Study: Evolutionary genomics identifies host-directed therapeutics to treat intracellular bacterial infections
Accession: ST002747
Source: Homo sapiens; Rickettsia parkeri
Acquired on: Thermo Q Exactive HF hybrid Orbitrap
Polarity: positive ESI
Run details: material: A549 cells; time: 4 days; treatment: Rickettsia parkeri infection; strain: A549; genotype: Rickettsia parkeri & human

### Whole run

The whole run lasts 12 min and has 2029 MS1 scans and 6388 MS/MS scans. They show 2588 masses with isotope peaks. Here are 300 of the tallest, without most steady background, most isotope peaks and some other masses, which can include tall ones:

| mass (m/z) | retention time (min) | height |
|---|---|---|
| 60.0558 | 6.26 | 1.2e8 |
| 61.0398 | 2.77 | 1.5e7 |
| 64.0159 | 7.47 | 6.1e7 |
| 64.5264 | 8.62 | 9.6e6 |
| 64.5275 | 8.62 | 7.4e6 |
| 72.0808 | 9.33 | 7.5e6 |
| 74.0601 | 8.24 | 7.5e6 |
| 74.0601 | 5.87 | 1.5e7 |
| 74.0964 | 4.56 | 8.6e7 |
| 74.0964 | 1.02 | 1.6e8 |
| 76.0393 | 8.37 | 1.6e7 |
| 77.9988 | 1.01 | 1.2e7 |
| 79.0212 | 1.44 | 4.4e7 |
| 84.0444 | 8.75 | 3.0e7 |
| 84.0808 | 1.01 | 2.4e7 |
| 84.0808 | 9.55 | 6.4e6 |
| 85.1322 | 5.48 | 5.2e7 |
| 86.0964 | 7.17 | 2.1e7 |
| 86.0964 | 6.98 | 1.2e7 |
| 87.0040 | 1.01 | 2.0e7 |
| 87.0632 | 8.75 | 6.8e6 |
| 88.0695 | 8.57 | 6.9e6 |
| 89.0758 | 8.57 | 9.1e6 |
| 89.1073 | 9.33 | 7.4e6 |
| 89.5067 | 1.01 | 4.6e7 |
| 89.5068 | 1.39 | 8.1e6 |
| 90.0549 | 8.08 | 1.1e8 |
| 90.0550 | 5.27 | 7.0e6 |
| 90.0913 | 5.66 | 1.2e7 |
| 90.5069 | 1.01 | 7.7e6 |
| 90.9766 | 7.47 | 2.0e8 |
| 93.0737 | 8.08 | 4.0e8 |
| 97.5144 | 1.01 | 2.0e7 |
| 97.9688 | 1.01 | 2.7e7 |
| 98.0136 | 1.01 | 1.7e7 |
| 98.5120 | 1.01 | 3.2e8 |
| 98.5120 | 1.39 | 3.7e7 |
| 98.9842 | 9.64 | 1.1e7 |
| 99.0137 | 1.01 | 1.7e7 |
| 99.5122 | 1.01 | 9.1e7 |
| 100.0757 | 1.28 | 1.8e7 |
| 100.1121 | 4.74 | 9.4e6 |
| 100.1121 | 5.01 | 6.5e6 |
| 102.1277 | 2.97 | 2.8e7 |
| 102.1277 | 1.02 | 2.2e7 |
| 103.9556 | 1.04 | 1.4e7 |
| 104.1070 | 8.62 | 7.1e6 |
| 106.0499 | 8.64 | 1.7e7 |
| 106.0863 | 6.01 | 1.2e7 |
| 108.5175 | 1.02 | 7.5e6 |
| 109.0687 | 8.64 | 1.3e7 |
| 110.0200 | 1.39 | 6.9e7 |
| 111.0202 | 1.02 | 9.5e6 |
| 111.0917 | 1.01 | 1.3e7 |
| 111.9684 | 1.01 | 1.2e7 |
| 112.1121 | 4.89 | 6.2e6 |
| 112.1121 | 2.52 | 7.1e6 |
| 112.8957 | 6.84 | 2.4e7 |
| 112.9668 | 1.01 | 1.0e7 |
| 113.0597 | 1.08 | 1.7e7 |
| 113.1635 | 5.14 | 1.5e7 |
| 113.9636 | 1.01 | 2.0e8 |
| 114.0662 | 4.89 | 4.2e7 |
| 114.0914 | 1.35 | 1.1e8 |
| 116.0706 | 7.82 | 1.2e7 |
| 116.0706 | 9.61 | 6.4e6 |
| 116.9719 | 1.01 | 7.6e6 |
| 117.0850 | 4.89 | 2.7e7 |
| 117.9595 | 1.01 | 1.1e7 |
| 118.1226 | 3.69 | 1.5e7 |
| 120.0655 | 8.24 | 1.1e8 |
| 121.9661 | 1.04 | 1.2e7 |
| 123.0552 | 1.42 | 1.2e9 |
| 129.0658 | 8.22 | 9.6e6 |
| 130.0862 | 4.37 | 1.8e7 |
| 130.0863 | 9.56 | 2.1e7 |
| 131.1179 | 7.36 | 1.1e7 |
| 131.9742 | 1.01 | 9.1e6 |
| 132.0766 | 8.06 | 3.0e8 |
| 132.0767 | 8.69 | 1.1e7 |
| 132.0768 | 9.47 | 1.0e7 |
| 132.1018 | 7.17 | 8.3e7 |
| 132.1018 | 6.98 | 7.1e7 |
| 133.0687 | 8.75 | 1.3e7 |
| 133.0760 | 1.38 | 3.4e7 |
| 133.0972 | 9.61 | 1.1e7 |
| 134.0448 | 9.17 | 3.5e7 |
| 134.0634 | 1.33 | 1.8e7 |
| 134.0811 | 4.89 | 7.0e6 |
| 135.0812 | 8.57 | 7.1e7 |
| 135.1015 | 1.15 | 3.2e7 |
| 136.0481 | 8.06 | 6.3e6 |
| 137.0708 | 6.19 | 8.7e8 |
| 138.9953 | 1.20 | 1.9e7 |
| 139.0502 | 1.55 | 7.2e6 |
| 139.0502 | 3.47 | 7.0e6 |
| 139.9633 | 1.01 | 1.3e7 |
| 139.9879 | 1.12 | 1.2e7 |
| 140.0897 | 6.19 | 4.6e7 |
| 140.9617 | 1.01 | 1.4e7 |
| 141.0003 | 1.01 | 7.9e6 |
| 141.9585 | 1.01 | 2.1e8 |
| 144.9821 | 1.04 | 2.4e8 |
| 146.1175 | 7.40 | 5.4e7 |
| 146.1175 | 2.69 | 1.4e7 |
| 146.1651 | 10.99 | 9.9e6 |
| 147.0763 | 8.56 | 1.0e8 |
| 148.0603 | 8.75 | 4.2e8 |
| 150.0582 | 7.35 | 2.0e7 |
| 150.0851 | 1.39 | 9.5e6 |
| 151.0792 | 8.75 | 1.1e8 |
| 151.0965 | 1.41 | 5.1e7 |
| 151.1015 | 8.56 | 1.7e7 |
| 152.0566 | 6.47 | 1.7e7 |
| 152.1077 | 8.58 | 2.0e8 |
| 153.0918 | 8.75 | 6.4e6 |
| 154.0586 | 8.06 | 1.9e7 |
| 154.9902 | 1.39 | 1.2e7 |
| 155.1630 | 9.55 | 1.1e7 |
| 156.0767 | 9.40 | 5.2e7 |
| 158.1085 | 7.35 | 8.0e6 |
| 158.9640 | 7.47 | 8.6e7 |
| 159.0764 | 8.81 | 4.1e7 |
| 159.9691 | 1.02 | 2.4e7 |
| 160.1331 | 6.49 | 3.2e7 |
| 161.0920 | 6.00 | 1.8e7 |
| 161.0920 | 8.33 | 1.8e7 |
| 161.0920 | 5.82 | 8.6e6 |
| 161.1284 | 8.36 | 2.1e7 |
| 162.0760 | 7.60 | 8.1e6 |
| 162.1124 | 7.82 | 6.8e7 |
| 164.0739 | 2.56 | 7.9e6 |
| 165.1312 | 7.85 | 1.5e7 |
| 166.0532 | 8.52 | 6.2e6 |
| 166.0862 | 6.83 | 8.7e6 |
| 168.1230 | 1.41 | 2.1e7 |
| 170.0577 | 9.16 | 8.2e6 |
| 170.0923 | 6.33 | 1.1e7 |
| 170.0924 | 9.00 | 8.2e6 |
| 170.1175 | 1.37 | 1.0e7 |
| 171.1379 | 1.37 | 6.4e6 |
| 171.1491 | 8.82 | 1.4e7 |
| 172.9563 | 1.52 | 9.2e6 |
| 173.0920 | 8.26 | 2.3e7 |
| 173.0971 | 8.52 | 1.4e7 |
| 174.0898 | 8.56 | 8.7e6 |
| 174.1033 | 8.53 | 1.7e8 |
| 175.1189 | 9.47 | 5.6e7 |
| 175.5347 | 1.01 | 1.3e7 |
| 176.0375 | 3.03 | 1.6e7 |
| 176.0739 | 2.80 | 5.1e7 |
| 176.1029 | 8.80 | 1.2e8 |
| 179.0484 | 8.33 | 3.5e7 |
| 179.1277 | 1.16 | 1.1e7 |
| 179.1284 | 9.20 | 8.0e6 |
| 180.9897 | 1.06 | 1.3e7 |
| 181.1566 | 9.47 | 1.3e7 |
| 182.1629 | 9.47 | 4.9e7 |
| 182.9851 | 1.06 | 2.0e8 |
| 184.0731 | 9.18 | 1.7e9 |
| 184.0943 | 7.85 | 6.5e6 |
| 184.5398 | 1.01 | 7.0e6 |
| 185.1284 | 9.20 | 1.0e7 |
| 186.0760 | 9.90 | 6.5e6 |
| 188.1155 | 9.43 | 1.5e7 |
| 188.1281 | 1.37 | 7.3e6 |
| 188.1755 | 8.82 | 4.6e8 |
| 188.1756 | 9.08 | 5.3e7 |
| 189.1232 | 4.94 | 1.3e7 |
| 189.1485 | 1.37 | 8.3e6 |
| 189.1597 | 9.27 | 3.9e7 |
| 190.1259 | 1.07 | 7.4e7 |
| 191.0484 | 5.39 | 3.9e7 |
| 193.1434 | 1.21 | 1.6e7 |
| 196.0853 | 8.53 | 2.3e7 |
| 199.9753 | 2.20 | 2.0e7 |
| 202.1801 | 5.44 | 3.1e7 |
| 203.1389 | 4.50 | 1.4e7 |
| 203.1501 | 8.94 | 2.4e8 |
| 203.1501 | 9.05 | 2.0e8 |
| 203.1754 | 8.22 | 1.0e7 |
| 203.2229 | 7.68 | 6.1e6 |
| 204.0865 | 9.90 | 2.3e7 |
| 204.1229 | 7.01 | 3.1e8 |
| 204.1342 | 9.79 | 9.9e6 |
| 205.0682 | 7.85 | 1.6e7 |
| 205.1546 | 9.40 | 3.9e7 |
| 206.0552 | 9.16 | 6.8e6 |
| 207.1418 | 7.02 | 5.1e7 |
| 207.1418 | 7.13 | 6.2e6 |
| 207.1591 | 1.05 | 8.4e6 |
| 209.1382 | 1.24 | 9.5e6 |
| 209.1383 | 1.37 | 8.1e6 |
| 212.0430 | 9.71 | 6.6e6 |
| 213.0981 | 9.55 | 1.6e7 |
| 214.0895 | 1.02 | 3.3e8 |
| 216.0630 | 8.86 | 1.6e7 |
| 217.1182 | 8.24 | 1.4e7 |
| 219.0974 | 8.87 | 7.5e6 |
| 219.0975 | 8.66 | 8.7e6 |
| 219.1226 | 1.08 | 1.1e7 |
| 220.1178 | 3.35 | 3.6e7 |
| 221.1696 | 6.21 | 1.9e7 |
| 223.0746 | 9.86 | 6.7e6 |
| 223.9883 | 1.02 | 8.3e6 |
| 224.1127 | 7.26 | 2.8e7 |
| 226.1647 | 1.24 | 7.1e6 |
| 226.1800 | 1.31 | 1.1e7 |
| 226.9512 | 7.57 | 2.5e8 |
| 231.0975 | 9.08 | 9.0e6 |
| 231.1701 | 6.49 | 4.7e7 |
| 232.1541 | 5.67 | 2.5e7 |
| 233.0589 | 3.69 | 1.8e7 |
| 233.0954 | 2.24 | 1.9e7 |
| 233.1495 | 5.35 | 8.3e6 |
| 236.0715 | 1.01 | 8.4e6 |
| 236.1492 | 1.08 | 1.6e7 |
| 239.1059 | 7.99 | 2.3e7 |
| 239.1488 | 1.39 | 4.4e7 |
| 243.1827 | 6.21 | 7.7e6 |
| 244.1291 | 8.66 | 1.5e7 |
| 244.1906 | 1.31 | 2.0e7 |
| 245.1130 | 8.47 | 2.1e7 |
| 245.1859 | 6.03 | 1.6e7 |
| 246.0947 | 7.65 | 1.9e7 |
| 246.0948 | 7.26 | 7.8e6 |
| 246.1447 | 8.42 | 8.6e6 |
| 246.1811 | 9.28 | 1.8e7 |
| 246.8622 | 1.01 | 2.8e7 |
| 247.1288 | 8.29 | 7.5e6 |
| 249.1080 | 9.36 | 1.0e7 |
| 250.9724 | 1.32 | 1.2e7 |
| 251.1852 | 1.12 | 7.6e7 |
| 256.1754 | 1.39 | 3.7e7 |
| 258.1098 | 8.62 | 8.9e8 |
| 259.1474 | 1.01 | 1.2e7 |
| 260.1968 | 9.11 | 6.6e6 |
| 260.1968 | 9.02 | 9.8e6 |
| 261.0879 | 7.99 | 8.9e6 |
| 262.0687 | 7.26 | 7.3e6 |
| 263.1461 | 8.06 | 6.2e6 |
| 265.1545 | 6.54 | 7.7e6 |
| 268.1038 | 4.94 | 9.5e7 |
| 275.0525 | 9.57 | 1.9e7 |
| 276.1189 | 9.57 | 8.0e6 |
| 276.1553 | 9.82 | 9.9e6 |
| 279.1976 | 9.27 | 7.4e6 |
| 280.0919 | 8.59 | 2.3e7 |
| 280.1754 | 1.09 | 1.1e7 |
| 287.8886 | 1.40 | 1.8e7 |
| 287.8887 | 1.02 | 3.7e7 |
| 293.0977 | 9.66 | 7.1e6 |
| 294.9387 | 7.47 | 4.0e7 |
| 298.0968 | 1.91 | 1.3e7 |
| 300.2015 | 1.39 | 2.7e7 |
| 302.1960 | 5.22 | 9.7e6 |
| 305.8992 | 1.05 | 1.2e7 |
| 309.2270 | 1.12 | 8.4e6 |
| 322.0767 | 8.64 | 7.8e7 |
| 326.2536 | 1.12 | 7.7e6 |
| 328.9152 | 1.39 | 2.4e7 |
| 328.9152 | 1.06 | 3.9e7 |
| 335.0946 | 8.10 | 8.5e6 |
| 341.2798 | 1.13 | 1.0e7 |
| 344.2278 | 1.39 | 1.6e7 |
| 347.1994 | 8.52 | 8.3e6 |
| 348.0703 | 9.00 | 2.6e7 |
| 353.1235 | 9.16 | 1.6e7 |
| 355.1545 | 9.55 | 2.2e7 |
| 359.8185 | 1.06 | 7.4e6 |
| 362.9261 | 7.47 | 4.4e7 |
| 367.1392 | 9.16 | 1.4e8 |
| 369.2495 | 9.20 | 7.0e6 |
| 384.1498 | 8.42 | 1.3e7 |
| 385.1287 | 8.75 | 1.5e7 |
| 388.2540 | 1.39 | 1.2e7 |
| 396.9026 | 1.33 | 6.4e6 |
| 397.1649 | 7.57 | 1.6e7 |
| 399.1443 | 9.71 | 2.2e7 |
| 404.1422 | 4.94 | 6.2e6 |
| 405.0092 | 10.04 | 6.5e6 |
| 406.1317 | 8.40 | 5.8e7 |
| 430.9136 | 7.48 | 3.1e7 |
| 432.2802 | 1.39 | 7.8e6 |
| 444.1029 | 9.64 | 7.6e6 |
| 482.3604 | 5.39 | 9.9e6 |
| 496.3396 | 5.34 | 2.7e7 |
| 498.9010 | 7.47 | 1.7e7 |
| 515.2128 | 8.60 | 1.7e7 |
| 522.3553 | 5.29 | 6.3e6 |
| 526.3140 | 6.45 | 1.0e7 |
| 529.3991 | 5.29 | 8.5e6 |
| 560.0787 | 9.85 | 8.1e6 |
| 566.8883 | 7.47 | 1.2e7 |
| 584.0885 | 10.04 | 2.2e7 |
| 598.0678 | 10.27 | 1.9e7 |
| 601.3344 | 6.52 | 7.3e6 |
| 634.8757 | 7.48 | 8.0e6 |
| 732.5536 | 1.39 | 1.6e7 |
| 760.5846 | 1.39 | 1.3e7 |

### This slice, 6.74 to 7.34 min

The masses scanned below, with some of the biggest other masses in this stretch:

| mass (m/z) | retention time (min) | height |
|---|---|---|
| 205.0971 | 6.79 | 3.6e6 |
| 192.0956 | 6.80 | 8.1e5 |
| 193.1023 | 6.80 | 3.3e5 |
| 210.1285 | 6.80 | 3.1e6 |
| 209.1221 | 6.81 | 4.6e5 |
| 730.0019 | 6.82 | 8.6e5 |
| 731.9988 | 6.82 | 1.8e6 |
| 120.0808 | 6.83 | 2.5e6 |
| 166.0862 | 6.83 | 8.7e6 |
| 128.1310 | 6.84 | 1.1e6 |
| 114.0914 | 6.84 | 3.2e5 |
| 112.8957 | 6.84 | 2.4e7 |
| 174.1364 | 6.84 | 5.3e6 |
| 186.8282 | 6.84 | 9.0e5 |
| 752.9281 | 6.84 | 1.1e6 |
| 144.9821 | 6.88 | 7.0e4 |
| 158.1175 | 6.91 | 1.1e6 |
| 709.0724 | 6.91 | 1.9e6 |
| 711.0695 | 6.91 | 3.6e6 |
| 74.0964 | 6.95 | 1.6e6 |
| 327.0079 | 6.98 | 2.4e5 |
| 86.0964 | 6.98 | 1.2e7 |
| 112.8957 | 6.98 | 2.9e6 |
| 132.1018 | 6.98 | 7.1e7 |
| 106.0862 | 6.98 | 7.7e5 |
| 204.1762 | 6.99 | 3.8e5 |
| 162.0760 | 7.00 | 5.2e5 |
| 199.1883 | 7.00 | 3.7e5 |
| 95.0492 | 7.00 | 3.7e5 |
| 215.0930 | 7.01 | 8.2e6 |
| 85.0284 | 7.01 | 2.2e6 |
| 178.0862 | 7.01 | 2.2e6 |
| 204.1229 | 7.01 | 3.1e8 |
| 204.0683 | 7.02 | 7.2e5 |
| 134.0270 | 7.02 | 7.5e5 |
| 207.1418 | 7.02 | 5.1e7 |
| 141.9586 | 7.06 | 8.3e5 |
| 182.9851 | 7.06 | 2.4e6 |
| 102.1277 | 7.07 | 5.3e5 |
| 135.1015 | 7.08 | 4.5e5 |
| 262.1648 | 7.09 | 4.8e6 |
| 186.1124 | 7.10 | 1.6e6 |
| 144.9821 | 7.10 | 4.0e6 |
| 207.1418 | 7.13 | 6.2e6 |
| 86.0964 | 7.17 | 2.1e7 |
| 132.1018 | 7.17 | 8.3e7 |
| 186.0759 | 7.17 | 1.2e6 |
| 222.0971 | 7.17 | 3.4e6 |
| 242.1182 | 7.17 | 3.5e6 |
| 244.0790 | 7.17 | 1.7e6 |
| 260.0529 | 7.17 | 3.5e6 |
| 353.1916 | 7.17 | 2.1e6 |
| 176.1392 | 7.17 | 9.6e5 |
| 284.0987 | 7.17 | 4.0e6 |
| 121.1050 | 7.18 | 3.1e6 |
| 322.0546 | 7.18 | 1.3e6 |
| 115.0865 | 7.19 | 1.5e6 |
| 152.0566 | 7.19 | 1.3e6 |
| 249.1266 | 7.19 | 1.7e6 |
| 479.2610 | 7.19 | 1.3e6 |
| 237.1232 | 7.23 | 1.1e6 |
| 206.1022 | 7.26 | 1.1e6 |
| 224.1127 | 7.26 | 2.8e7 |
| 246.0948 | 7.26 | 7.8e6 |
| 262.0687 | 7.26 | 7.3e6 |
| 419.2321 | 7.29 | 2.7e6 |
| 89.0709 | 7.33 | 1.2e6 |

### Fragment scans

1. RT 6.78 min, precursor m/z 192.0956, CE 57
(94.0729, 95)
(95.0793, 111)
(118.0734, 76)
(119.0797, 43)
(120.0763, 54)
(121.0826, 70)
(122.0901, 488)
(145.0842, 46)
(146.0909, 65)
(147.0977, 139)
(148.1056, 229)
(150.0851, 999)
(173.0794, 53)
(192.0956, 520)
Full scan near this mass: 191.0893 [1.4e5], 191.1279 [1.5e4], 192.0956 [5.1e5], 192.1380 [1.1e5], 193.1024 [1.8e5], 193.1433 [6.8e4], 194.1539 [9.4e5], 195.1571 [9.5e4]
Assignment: Neutral losses: C2H2O to 150.0851, CO2 to 148.1056.

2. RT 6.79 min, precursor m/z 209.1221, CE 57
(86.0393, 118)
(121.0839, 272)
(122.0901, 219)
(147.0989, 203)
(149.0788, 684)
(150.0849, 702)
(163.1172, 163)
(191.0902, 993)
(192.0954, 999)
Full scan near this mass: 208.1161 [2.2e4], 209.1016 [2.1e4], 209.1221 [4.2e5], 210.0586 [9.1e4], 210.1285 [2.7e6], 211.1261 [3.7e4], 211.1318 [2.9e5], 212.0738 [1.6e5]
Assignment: Neutral losses: NH3 to 192.0954, CH2O2 to 163.1172.

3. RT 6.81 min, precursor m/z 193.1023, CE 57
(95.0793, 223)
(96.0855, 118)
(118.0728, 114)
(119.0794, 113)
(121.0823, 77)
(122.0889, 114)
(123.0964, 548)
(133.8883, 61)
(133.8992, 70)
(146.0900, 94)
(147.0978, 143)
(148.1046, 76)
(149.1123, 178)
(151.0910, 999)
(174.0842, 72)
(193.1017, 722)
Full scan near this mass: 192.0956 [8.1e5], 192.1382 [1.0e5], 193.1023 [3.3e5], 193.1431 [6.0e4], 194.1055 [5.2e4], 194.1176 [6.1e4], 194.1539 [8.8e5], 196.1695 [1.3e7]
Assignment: Neutral losses: C2H2O to 151.0910, CO2 to 149.1123, CH2O2 to 147.0978.

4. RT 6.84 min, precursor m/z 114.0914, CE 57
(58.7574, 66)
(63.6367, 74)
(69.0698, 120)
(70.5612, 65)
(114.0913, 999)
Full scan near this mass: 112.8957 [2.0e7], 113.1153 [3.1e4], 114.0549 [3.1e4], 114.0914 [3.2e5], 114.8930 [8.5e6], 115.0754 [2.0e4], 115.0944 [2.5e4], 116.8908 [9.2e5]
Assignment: Ion formula C6H12NO+; adduct and structure open. A better scan would help confirm this.

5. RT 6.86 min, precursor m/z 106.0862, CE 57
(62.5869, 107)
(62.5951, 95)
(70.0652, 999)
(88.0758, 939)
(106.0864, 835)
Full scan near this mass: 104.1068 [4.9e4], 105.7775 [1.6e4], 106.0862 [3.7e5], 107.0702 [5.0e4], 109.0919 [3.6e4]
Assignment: [M+H]+ of C4H11NO2, probably Diethanolamine, OCCNCCO.
Structure candidates for C4H11NO2 [M+H]+, most likely first:
Diethanolamine, OCCNCCO (87%)
something else (13%)
Peak formulas, by exact mass:
106.0864 precursor
88.0758 C4H10NO+ (loss of H2O)
70.0652 C4H8N+ (loss of 2 H2O)

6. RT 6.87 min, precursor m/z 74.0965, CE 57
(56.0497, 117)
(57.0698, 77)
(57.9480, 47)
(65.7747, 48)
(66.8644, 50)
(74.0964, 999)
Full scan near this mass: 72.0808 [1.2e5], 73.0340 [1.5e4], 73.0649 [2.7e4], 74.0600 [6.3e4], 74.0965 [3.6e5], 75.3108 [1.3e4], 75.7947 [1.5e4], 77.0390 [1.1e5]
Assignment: Ion formula C4H12N+; adduct and structure open. A better scan would help confirm this.

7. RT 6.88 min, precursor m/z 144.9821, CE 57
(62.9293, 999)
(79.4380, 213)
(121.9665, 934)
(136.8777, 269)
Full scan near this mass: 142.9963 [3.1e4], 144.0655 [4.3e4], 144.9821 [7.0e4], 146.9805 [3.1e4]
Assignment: Reads as inorganic or metal-containing ion. A better scan would help confirm this.

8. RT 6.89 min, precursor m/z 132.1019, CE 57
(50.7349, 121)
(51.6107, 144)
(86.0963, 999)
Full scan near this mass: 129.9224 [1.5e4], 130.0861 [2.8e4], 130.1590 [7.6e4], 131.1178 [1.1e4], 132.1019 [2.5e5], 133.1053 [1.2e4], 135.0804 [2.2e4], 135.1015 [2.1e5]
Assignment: C6H14NO2+; most likely C6H13NO2 as [M+H]+. No structure assigned. A better scan would help confirm this.
Structure candidates for C6H13NO2 [M+H]+, most likely first:
Leucine, CC(C)CC(N)C(=O)O (25%)
Isoleucine, CCC(C)C(N)C(=O)O (4%)
something else (71%)
Peak formulas, by exact mass:
86.0963 C5H12N+ (loss of CH2O2)

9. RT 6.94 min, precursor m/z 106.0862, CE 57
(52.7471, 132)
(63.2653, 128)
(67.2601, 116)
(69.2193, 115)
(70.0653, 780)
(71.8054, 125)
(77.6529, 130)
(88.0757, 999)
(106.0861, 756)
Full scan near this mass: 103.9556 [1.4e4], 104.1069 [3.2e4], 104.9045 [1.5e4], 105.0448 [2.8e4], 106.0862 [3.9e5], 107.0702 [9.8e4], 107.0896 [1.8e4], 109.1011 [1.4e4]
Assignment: Likely Diethanolamine, OCCNCCO or a close isomer (C4H11NO2, [M+H]+). Class: Organonitrogen compounds.
Structure candidates for C4H11NO2 [M+H]+, most likely first:
Diethanolamine, OCCNCCO (48%)
something else (52%)
Peak formulas, by exact mass:
106.0861 precursor
88.0757 C4H10NO+ (loss of H2O)
70.0653 C4H8N+ (loss of 2 H2O)

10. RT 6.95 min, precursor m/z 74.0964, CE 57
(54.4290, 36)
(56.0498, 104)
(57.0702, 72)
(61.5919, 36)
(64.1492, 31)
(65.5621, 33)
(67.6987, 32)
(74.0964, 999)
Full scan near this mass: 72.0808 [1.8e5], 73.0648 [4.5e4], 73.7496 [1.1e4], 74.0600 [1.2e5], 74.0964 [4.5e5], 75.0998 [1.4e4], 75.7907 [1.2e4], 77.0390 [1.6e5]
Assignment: Ion formula probably C4H12N+. Possibly formed in the source.

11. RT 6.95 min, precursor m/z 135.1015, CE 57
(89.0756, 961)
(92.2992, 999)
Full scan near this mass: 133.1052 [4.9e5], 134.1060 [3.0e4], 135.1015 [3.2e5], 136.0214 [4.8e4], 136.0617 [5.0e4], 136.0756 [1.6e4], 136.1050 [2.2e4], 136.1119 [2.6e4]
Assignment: Ion formula C6H15O3+; adduct and structure open. A better scan would help confirm this. Much of the strong signal is not assigned to this ion.

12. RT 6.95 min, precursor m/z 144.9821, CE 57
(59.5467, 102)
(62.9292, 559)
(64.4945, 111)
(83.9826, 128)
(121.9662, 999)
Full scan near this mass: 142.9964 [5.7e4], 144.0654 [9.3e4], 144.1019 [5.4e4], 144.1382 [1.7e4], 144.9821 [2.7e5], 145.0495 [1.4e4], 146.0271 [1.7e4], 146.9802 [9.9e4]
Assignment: Reads as inorganic or metal-containing ion. A better scan would help confirm this.

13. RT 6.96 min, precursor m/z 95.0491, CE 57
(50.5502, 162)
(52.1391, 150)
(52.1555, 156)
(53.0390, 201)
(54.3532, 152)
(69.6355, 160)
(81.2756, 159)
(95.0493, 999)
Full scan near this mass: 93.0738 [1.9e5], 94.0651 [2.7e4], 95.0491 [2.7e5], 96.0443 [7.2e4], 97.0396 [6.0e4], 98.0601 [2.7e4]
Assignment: Ion formula C6H7O+; adduct and structure open. A better scan would help confirm this.

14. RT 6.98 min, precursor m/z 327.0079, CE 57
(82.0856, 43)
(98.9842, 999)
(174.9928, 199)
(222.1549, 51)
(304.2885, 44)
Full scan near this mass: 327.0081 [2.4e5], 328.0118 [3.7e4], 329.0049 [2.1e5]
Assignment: Ion formula probably C9H19Cl3O4P+. Class: Organic phosphoric acids and derivatives.

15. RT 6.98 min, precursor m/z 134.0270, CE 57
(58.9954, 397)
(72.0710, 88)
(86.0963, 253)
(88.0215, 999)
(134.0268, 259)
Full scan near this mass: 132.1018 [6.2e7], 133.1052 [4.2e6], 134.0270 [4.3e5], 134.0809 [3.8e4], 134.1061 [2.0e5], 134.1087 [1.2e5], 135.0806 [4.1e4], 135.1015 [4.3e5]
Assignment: [M+H]+ of C4H7NO2S, probably Thiazolidine-4-carboxylic acid, O=C(O)C1CSCN1.
Structure candidates for C4H7NO2S [M+H]+, most likely first:
Thiazolidine-4-carboxylic acid, O=C(O)C1CSCN1 (81%)
something else (19%)
Peak formulas, by exact mass:
134.0268 precursor
88.0215 C3H6NS+ (loss of CH2O2)
58.9954 C2H3S+ (loss of C2H5NO2)

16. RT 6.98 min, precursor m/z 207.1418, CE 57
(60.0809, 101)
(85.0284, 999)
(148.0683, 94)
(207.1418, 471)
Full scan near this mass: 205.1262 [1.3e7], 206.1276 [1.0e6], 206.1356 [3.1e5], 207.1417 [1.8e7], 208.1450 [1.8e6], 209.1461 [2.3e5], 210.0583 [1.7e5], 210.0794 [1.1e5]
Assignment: Unassigned.

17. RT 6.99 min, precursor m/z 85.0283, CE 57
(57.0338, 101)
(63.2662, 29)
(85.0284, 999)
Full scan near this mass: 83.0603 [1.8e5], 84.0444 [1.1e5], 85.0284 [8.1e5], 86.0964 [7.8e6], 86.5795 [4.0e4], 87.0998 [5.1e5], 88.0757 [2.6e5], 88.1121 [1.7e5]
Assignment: C4H5O2+; most likely C4H4O2 as [M+H]+. No structure assigned. A better scan would help confirm this.
Structure candidates for C4H6O3 [M+H-H2O]+, most likely first:
T-HCA, O=C(O)C=CCO (10%)
something else (90%)
Peak formulas, by exact mass:
85.0284 precursor
57.0338 C3H5O+ (loss of CO)

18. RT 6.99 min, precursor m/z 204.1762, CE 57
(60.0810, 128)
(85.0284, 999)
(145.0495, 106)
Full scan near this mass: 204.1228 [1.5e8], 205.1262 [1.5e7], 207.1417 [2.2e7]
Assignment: Low-mass fragments fit 60.0810 C3H10N+. The spectrum may be mixed.

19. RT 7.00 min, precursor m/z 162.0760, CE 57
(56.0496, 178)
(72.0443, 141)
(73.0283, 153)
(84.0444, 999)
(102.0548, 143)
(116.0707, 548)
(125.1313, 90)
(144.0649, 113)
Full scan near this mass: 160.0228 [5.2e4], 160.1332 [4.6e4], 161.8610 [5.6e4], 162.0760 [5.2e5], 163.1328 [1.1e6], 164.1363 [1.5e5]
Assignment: [M+H]+ of C6H11NO4, probably Glutamic acid gamma methyl ester, COC(=O)CCC(N)C(=O)O. Class: Carboxylic acids and derivatives.
Structure candidates for C6H11NO4 [M+H]+, most likely first:
Glutamic acid gamma methyl ester, COC(=O)CCC(N)C(=O)O (82%)
something else (18%)
Peak formulas, by exact mass:
144.0649 C6H10NO3+ (loss of H2O)
116.0707 C5H10NO2+ (loss of CH2O2)
102.0548 C4H8NO2+ (loss of C2H4O2)
84.0444 C4H6NO+ (loss of C2H6O3)
73.0283 C3H5O2+ (loss of C3H7NO2)
72.0443 C3H6NO+ (loss of C3H6O3)
56.0496 C3H6N+

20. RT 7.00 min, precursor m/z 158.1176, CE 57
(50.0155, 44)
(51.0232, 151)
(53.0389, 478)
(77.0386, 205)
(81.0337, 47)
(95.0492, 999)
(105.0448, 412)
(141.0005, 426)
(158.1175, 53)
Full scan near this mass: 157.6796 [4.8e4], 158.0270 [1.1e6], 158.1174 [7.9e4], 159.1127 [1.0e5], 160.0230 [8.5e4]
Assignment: Ion formula C8H16NO2+; adduct and structure open.
Peak formulas, by exact mass:
158.1175 precursor
95.0492 C6H7O+
81.0337 C5H5O+
77.0386 C6H5+
53.0389 C4H5+
51.0232 C4H3+

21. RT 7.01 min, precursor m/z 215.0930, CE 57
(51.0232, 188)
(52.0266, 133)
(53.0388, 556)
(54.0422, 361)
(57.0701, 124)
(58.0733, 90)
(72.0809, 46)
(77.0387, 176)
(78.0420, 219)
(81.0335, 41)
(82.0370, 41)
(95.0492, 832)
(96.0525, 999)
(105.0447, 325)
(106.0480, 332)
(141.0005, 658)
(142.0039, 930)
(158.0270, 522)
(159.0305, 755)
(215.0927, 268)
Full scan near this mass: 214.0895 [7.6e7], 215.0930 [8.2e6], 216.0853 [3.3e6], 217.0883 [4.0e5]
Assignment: Neutral losses: C4H8 to 159.0305. Low-mass fragments fit 105.0447 C6H5N2+, 95.0492 C6H7O+, 77.0387 C6H5+, 57.0701 C4H9+, 53.0388 C4H5+, 51.0232 C4H3+.

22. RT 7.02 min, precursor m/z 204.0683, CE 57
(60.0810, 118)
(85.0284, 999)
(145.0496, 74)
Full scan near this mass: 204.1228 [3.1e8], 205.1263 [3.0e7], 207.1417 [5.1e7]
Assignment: Tentative formulas, best first: C8H14NO3S+ 0.52. Under C8H14NO3S+: assigned product ions: 85.0284 C4H5O2+, 60.0810 C3H10N+. The spectrum may be mixed.

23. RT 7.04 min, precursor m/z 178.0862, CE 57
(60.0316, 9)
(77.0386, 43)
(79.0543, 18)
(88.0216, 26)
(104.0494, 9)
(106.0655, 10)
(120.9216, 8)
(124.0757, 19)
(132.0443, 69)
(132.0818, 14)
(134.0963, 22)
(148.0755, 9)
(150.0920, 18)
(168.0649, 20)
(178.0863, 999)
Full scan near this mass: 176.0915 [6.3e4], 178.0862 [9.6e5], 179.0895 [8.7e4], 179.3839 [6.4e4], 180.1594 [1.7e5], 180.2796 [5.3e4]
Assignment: Ion formula C10H12NO2+; adduct and structure open.
Peak formulas, by exact mass:
178.0863 precursor
150.0920 C9H12NO+ (loss of CO)
148.0755 C9H10NO+ (loss of CH2O)
134.0963 C9H12N+ (loss of CO2)
132.0443 C8H6NO+ (loss of C2H6O)
124.0757 C7H10NO+ (loss of C3H2O)
106.0655 C7H8N+ (loss of C3H4O2)
104.0494 C7H6N+ (loss of C3H6O2)
79.0543 C6H7+ (loss of C4H5NO2)
77.0386 C6H5+

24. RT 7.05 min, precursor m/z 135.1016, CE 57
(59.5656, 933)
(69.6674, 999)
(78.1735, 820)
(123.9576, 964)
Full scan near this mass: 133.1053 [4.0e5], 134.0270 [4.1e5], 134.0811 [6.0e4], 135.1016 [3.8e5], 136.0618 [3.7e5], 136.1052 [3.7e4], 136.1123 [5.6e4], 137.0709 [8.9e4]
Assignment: Ion formula C6H15O3+; adduct and structure open. A better scan would help confirm this. Much of the strong signal is not assigned to this ion.

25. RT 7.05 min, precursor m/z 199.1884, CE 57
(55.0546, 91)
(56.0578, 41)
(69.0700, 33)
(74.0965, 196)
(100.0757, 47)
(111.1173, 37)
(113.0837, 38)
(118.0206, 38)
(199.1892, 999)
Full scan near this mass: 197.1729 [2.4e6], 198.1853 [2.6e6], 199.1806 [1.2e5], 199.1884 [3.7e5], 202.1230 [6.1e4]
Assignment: [M+H]+ of C12H23NO; best candidate, uncertain: Azacyclotridecan-2-one, O=C1CCCCCCCCCCCN1. The selected precursor is its M+1 isotope peak.

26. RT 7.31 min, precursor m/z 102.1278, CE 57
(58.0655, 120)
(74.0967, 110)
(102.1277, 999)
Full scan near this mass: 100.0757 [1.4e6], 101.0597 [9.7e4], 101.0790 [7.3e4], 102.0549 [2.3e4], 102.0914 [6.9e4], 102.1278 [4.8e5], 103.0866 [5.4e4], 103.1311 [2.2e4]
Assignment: C6H16N+; most likely C6H15N as [M+H]+. No structure assigned. Class: Organonitrogen compounds. A better scan would help confirm this.
Structure candidates for C6H15N [M+H]+, most likely first:
Triethylamine, CCN(CC)CC (37%)
hexylamine, CCCCCCN (24%)
1,3-Dimethylbutylamine, CC(C)CC(C)N (4%)
something else (35%)
Peak formulas, by exact mass:
102.1277 precursor
74.0967 C4H12N+ (loss of C2H4)
58.0655 C3H8N+ (loss of C3H8)

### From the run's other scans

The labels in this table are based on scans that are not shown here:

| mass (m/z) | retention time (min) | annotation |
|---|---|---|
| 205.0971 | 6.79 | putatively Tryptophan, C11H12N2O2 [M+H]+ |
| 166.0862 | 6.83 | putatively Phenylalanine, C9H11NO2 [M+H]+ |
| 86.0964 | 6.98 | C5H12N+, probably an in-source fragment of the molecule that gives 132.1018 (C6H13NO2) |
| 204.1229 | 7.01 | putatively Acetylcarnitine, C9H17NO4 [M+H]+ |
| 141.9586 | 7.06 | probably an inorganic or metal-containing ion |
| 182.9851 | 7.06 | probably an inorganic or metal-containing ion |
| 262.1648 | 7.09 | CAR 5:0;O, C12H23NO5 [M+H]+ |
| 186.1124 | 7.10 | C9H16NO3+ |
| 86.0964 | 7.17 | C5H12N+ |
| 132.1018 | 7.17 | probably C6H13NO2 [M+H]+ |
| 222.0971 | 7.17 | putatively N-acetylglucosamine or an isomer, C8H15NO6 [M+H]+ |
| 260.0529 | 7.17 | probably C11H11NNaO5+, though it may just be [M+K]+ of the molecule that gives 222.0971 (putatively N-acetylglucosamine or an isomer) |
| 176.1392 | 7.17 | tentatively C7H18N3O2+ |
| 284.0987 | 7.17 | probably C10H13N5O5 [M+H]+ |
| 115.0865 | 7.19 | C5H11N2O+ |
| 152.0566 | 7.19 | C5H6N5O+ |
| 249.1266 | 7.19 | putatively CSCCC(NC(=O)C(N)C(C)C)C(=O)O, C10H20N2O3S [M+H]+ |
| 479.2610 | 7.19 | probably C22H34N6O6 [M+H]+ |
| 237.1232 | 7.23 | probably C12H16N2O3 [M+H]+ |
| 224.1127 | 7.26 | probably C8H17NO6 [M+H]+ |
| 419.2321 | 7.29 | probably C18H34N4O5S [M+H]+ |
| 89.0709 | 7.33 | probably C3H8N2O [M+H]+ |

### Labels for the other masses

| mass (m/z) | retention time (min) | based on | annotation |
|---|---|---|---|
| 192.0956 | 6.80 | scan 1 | unlabelled |
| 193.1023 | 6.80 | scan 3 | unlabelled |
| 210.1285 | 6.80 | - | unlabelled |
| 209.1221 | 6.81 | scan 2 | unlabelled |
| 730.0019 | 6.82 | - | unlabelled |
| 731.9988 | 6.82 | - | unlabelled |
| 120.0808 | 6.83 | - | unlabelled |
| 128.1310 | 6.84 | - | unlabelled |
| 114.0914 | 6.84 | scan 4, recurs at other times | probably C6H12NO+ (perhaps background, or a peak's tail) |
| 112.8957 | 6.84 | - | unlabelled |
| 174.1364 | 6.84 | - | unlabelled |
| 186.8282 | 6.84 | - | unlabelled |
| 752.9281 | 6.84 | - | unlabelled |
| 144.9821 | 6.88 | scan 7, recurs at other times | probably an inorganic or metal-containing ion (perhaps background, or a peak's tail) |
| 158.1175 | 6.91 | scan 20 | C8H16NO2+ |
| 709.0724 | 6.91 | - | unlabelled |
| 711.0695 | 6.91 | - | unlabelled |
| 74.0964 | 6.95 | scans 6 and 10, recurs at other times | probably C4H12N+ (perhaps background, or a peak's tail) |
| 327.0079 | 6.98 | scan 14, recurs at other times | tentatively C9H19Cl3O4P+ (perhaps background, or a peak's tail) |
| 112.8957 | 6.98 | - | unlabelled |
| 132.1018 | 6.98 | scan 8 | probably C6H13NO2 [M+H]+ |
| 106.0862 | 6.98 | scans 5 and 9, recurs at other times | likely Diethanolamine, C4H11NO2 [M+H]+, usually a lab contaminant (perhaps background, or a peak's tail) |
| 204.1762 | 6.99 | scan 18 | unlabelled |
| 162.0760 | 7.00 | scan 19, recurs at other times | likely Glutamic acid gamma methyl ester, C6H11NO4 [M+H]+ (perhaps background, or a peak's tail) |
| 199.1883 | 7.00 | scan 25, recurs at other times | perhaps an isotope peak of C12H24NO+ (perhaps background, or a peak's tail) |
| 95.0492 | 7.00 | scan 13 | probably C6H7O+ |
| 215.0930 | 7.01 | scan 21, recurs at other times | unlabelled (perhaps background, or a peak's tail) |
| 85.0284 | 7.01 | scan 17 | probably C4H4O2 [M+H]+ |
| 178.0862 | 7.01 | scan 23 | C10H12NO2+ |
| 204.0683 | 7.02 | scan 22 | unlabelled |
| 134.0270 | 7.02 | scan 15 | likely Thiazolidine-4-carboxylic acid, C4H7NO2S [M+H]+ |
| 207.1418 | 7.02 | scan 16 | unlabelled |
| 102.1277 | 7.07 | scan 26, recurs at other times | probably C6H15N [M+H]+ (perhaps background, or a peak's tail) |
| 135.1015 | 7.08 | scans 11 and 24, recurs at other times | probably C6H15O3+ (the spectrum may be mixed) (perhaps background, or a peak's tail) |
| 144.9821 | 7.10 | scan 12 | probably an inorganic or metal-containing ion |
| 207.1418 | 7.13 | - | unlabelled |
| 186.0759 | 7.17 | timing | probably [M+H-2H2O]+ of the molecule that gives 222.0971 (putatively N-acetylglucosamine or an isomer) |
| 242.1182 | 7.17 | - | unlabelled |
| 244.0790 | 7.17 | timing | probably [M+Na]+ of the molecule that gives 222.0971 (putatively N-acetylglucosamine or an isomer) |
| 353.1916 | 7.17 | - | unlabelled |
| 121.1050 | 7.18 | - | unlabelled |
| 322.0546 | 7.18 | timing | probably [M+K]+ of the molecule that gives 284.0987 (C10H13N5O5) |
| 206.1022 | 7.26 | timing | probably [M+H-H2O]+ of the molecule that gives 224.1127 (C8H17NO6) |
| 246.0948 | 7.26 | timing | probably [M+Na]+ of the molecule that gives 224.1127 (C8H17NO6) |
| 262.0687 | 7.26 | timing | probably [M+K]+ of the molecule that gives 224.1127 (C8H17NO6) |

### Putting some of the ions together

- At 6.98 min, 2 masses probably come from one molecule, C6H13NO2: 132.1018 [M+H]+ and 86.0964 fragment.
- At 7.17 min, 3 masses probably come from one molecule, putatively N-acetylglucosamine or an isomer (C8H15NO6): 222.0971 [M+H]+, 244.0790 [M+Na]+ and 186.0759 [M+H-2H2O]+.
- At 7.17 min, 2 masses probably come from one molecule, C10H13N5O5: 284.0987 [M+H]+ and 322.0546 [M+K]+.
- At 7.26 min, 4 masses probably come from one molecule, C8H17NO6: 224.1127 [M+H]+, 246.0948 [M+Na]+, 262.0687 [M+K]+ and 206.1022 [M+H-H2O]+.